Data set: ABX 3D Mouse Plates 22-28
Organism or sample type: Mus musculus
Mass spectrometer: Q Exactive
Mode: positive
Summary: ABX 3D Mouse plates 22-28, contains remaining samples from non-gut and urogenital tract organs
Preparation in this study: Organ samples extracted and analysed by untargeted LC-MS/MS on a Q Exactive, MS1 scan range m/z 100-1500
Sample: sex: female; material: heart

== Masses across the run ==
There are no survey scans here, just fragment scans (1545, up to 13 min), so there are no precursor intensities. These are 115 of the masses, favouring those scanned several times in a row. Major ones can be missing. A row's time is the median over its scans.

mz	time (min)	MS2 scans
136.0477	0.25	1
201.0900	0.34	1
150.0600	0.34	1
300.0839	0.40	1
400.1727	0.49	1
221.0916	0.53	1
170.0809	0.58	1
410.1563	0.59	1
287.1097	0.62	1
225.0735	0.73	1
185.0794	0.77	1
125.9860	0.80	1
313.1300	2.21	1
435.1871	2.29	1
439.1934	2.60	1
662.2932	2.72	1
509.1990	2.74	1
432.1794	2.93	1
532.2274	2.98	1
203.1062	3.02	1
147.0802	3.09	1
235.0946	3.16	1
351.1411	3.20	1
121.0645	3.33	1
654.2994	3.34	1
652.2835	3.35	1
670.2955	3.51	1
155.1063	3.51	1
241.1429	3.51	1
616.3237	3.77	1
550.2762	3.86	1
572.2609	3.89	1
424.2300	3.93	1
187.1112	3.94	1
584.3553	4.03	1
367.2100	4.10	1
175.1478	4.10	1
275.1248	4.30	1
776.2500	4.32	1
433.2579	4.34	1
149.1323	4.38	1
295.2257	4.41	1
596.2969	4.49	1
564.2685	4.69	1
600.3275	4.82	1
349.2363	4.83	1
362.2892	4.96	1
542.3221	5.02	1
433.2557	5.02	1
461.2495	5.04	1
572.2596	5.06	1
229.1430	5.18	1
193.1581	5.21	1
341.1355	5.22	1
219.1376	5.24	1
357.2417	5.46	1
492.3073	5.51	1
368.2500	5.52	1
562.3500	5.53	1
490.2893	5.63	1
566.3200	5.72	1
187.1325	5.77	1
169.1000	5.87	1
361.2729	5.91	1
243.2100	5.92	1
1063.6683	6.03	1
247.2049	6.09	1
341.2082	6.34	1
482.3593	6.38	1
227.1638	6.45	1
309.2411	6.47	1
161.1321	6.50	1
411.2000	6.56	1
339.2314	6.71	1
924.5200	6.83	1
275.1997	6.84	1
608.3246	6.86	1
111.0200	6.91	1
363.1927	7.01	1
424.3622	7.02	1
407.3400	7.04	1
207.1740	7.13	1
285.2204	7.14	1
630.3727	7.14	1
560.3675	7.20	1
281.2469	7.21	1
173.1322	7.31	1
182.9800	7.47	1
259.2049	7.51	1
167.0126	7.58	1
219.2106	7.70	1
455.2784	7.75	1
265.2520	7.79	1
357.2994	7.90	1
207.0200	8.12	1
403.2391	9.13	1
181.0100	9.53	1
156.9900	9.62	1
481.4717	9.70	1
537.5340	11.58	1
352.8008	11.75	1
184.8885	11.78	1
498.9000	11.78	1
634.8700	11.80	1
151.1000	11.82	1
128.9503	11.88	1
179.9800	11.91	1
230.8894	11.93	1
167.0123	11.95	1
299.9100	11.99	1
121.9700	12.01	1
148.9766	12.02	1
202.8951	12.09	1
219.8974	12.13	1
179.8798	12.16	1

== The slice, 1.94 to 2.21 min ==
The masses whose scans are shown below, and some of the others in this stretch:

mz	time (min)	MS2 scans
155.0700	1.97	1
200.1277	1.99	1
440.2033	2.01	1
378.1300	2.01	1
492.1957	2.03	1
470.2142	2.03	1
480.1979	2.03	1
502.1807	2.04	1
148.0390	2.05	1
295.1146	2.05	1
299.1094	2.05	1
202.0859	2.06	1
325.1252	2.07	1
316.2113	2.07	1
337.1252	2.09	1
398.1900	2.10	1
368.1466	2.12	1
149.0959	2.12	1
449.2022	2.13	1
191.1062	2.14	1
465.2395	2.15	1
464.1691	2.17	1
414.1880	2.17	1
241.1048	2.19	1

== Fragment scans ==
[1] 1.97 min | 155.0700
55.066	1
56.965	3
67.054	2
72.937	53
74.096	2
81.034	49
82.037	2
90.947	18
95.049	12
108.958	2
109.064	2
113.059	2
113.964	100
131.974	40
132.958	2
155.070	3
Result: Losses from the precursor: C2H4O2 to 95.049. Peaks explained: 95.049 C6H7O+, 81.034 C5H5O+. Ion formula C8H11O3+; adduct and structure open. Much of the strong signal is not assigned to this ion.

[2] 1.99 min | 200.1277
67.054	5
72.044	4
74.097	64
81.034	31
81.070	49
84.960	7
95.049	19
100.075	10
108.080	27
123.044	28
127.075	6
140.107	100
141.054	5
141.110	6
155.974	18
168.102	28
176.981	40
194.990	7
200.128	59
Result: Losses from the precursor: CH4O to 168.102, C2H4O2 to 140.107. Fragments: 168.102 C9H14NO2+, 140.107 C8H14NO+, 123.044 C7H7O2+, 81.070 C6H9+, 81.034 C5H5O+, 74.097 C4H12N+. Ion formula probably C10H18NO3+. Confidence 0.80.

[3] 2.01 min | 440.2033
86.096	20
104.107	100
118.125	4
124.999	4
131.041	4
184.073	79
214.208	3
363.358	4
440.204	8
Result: Fragments with one fitting formula: 104.107 C5H14NO+, 86.096 C5H12N+. Formula: undetermined. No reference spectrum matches.

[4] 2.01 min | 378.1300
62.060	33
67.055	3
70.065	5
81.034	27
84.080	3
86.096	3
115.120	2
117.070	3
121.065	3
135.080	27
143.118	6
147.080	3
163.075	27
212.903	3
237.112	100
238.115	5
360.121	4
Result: Losses from the precursor: C2H8NO4P to 237.112. Fragments with one fitting formula: 143.118 C7H15N2O+, 135.080 C9H11O+, 81.034 C5H5O+, 62.060 C2H8NO+. Candidate ion formulas, none certain: C20H21NNaO5+, score 0.39; C17H20N3O7+, score 0.09. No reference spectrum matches.

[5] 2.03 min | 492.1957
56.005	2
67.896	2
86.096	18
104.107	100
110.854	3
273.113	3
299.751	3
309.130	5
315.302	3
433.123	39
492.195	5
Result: Losses from the precursor: C3H9N to 433.123. C19H36NNaO10P+; most likely C19H36NO10P as [M+Na]+. No structure assigned. Confidence 0.78. Class: Glycerophospholipids. Another ion of the same compound would help confirm this.

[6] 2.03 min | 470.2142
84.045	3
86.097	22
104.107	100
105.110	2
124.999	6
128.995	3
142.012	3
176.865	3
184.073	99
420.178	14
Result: Elutes with scan 5, and the two masses fit one molecule, C19H36NO10P, as [M+Na]+ there and [M+H]+ here. The ion is then C19H37NO10P+.

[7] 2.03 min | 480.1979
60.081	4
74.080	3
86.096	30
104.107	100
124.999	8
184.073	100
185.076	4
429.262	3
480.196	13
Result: Fragments with one fitting formula: 104.107 C5H14NO+, 86.096 C5H12N+. Candidate ion formulas, none certain: C25H31NNaO7+, score 0.63. If right, neutral C25H31NO7, [M+Na]+. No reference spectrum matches.

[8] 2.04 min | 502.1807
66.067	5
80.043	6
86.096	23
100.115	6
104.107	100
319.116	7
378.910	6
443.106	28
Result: Fragments with one fitting formula: 104.107 C5H14NO+, 86.096 C5H12N+. Formula: undetermined. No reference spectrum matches.

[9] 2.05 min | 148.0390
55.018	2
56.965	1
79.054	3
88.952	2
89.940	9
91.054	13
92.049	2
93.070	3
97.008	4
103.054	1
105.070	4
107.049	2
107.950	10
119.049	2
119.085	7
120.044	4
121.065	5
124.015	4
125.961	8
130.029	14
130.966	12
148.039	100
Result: Losses from the precursor: H2O to 130.029, CO to 120.044. Fragments: 120.044 C7H6NO+, 92.049 C6H6N+, 55.018 C3H3O+. C8H6NO2+; most likely C8H5NO2 as [M+H]+. No structure assigned.

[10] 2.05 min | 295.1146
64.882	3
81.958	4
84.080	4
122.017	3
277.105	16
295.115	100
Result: Losses from the precursor: H2O to 277.105. Fragments with one fitting formula: 84.080 C5H10N+. Formula: undetermined. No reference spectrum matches.

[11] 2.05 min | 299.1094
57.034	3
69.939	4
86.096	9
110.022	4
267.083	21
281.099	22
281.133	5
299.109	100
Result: Losses from the precursor: H2O to 281.099, CH4O to 267.083. Fragments with one fitting formula: 86.096 C5H12N+, 57.034 C3H5O+. Formula: undetermined. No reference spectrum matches.

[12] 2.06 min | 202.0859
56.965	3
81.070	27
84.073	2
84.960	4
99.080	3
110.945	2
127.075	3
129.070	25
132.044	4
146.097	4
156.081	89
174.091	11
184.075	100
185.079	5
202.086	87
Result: Assigned ions: 184.075 C12H10NO+, 174.091 C11H12NO+, 156.081 C11H10N+, 146.097 C10H12N+, 129.070 C10H9+, 81.070 C6H9+. Best formula C12H11NO2 as [M+H]+; not identified further.

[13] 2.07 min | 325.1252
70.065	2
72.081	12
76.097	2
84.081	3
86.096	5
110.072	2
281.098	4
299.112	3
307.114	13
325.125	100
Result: Losses from the precursor: H2O to 307.114. Fragments with one fitting formula: 86.096 C5H12N+, 84.081 C5H10N+, 72.081 C4H10N+, 70.065 C4H8N+. Formula: undetermined. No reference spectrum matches.

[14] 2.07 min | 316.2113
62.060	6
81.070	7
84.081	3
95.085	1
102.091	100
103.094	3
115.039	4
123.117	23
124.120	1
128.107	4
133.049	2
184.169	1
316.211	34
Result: Assigned ions: 123.117 C9H15+, 115.039 C5H7O3+, 102.091 C5H12NO+, 81.070 C6H9+, 62.060 C2H8NO+. C16H30NO5+; most likely C16H29NO5 as [M+H]+. No structure assigned. Confidence 0.92. Class: Fatty Acyls.
Structure candidates for C16H29NO5 [M+H]+, most likely first:
COC(=O)CCC(=O)OCCN1C(C)(C)CC(O)CC1(C)C 0.11
CC1(C)CC(OC(=O)CCCC(=O)O)CC(C)(C)N1CCO (in silico) 0.03
COC(=O)CCC(=O)OC1CC(C)(C)N(CCO)C(C)(C)C1 (in silico) 0.03
not listed 0.83

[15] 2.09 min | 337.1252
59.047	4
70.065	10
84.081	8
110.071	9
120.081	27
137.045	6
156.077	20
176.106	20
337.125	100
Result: Fragments with one fitting formula: 137.045 C5H5N4O+, 120.081 C8H10N+, 110.071 C5H8N3+, 84.081 C5H10N+, 70.065 C4H8N+. Candidate ion formulas, none certain: C13H17N6O5+, score 0.19. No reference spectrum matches.

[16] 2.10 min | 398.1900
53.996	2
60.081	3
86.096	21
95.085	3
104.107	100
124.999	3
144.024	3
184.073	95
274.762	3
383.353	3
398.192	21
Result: Peaks explained: 184.073 C5H15NO4P+, 104.107 C5H14NO+, 86.096 C5H12N+. Ion formula probably C16H33NO8P+. Confidence 0.67.
Structure candidates for C16H32NO8P [M+H]+, most likely first:
CCCC(=O)OCC(COP(=O)([O-])OCC[N+](C)(C)C)OC(=O)CCC 0.21
not listed 0.79

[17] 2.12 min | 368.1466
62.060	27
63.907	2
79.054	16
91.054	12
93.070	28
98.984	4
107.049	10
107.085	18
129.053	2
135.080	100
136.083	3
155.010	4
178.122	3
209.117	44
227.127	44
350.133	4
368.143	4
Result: Losses from the precursor: C2H8NO4P to 227.127. Fragments with one fitting formula: 135.080 C9H11O+, 107.085 C8H11+, 93.070 C7H9+, 79.054 C6H7+, 62.060 C2H8NO+. Candidate ion formulas, none certain: C14H27NO8P+, score 0.44; C19H23NNaO5+, score 0.10. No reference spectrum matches.

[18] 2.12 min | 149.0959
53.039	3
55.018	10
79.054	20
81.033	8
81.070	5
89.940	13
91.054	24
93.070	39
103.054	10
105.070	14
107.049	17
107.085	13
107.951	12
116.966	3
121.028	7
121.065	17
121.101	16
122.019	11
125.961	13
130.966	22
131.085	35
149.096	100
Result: Fragment formulas: 131.085 C10H11+, 121.065 C8H9O+, 107.049 C7H7O+, 93.070 C7H9+, 91.054 C7H7+, 79.054 C6H7+. Ion formula C10H13O+; adduct and structure open. Confidence 1.00.

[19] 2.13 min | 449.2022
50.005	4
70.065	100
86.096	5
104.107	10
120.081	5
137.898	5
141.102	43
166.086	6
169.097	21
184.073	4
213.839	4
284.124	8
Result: Assigned product ions: 169.097 C8H13N2O2+, 141.102 C7H13N2O+, 70.065 C4H8N+. C21H29N4O7+; most likely C21H28N4O7 as [M+H]+. No structure assigned. Confidence 0.99. Class: Polypeptides.
Structure candidates for C21H28N4O7 [M+H]+, most likely first:
CC(NC(=O)C1CCCN1)C(=O)NC(CC(=O)O)C(=O)NC(Cc1ccccc1)C(=O)O (in silico) 0.15
CC(N)C(=O)N1CCCC1C(=O)NC(CC(=O)O)C(=O)NC(Cc1ccccc1)C(=O)O (in silico) 0.09
not listed 0.76

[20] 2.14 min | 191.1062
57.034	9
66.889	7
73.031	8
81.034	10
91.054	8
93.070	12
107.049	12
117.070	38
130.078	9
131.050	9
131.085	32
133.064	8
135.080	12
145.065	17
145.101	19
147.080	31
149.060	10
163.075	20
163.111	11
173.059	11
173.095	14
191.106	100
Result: Assigned product ions: 163.075 C10H11O2+, 147.080 C10H11O+, 131.085 C10H11+, 117.070 C9H9+. Ion formula C12H15O2+; adduct and structure open. Confidence 1.00.

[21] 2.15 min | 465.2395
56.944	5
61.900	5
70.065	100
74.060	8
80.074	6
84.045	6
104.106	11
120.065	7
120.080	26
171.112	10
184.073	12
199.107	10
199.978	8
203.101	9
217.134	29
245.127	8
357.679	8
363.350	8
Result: Fragments with one fitting formula: 171.112 C8H15N2O2+, 120.080 C8H10N+, 104.106 C5H14NO+, 74.060 C3H8NO+, 70.065 C4H8N+. Formula: undetermined. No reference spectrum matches.

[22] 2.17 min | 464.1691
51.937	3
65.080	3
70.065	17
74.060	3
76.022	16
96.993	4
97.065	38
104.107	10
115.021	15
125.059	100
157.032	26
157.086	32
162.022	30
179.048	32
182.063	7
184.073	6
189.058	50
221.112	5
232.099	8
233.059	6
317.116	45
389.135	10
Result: Assigned ions: 189.058 C8H13O3S+, 125.059 C7H9O2+. Ion formula probably C18H30N3O9S+. Confidence 0.59.

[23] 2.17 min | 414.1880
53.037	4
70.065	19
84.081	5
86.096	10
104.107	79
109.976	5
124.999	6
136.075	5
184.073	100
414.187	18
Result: Fragment formulas: 184.073 C5H15NO4P+, 124.999 C2H6O4P+, 104.107 C5H14NO+, 86.096 C5H12N+, 84.081 C5H10N+, 70.065 C4H8N+. A weak lead: LPC 8:1;O2, C16H32NO9P, [M+H]+. Confidence 0.67.

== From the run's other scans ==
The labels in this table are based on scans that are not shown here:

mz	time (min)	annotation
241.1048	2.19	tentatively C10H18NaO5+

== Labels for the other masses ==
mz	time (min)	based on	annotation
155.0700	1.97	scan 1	probably C8H11O3+ (the spectrum may be mixed)
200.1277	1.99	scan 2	tentatively C10H18NO3+
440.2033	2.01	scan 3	unknown
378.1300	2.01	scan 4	unknown
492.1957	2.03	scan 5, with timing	probably [M+Na]+ of the molecule that gives 470.2142 (C19H36NO10P)
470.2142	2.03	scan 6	probably C19H36NO10P [M+H]+
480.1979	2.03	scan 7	unknown
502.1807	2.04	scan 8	unknown
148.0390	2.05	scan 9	probably C8H5NO2 [M+H]+
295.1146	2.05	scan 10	unknown
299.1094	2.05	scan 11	unknown
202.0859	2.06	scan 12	probably C12H11NO2 [M+H]+
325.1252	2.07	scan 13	unknown
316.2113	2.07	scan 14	probably C16H29NO5 [M+H]+
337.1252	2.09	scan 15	unknown
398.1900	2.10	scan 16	tentatively C16H33NO8P+
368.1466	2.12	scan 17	unknown
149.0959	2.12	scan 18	C10H13O+
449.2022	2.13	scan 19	probably C21H28N4O7 [M+H]+
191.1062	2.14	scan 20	C12H15O2+
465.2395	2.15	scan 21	unknown
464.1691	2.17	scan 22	tentatively C18H30N3O9S+
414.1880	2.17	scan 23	tentatively LPC 8:1;O2, C16H32NO9P [M+H]+

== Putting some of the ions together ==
- At 2.03 min, 2 masses probably come from one molecule, C19H36NO10P: 470.2142 [M+H]+ and 492.1957 [M+Na]+.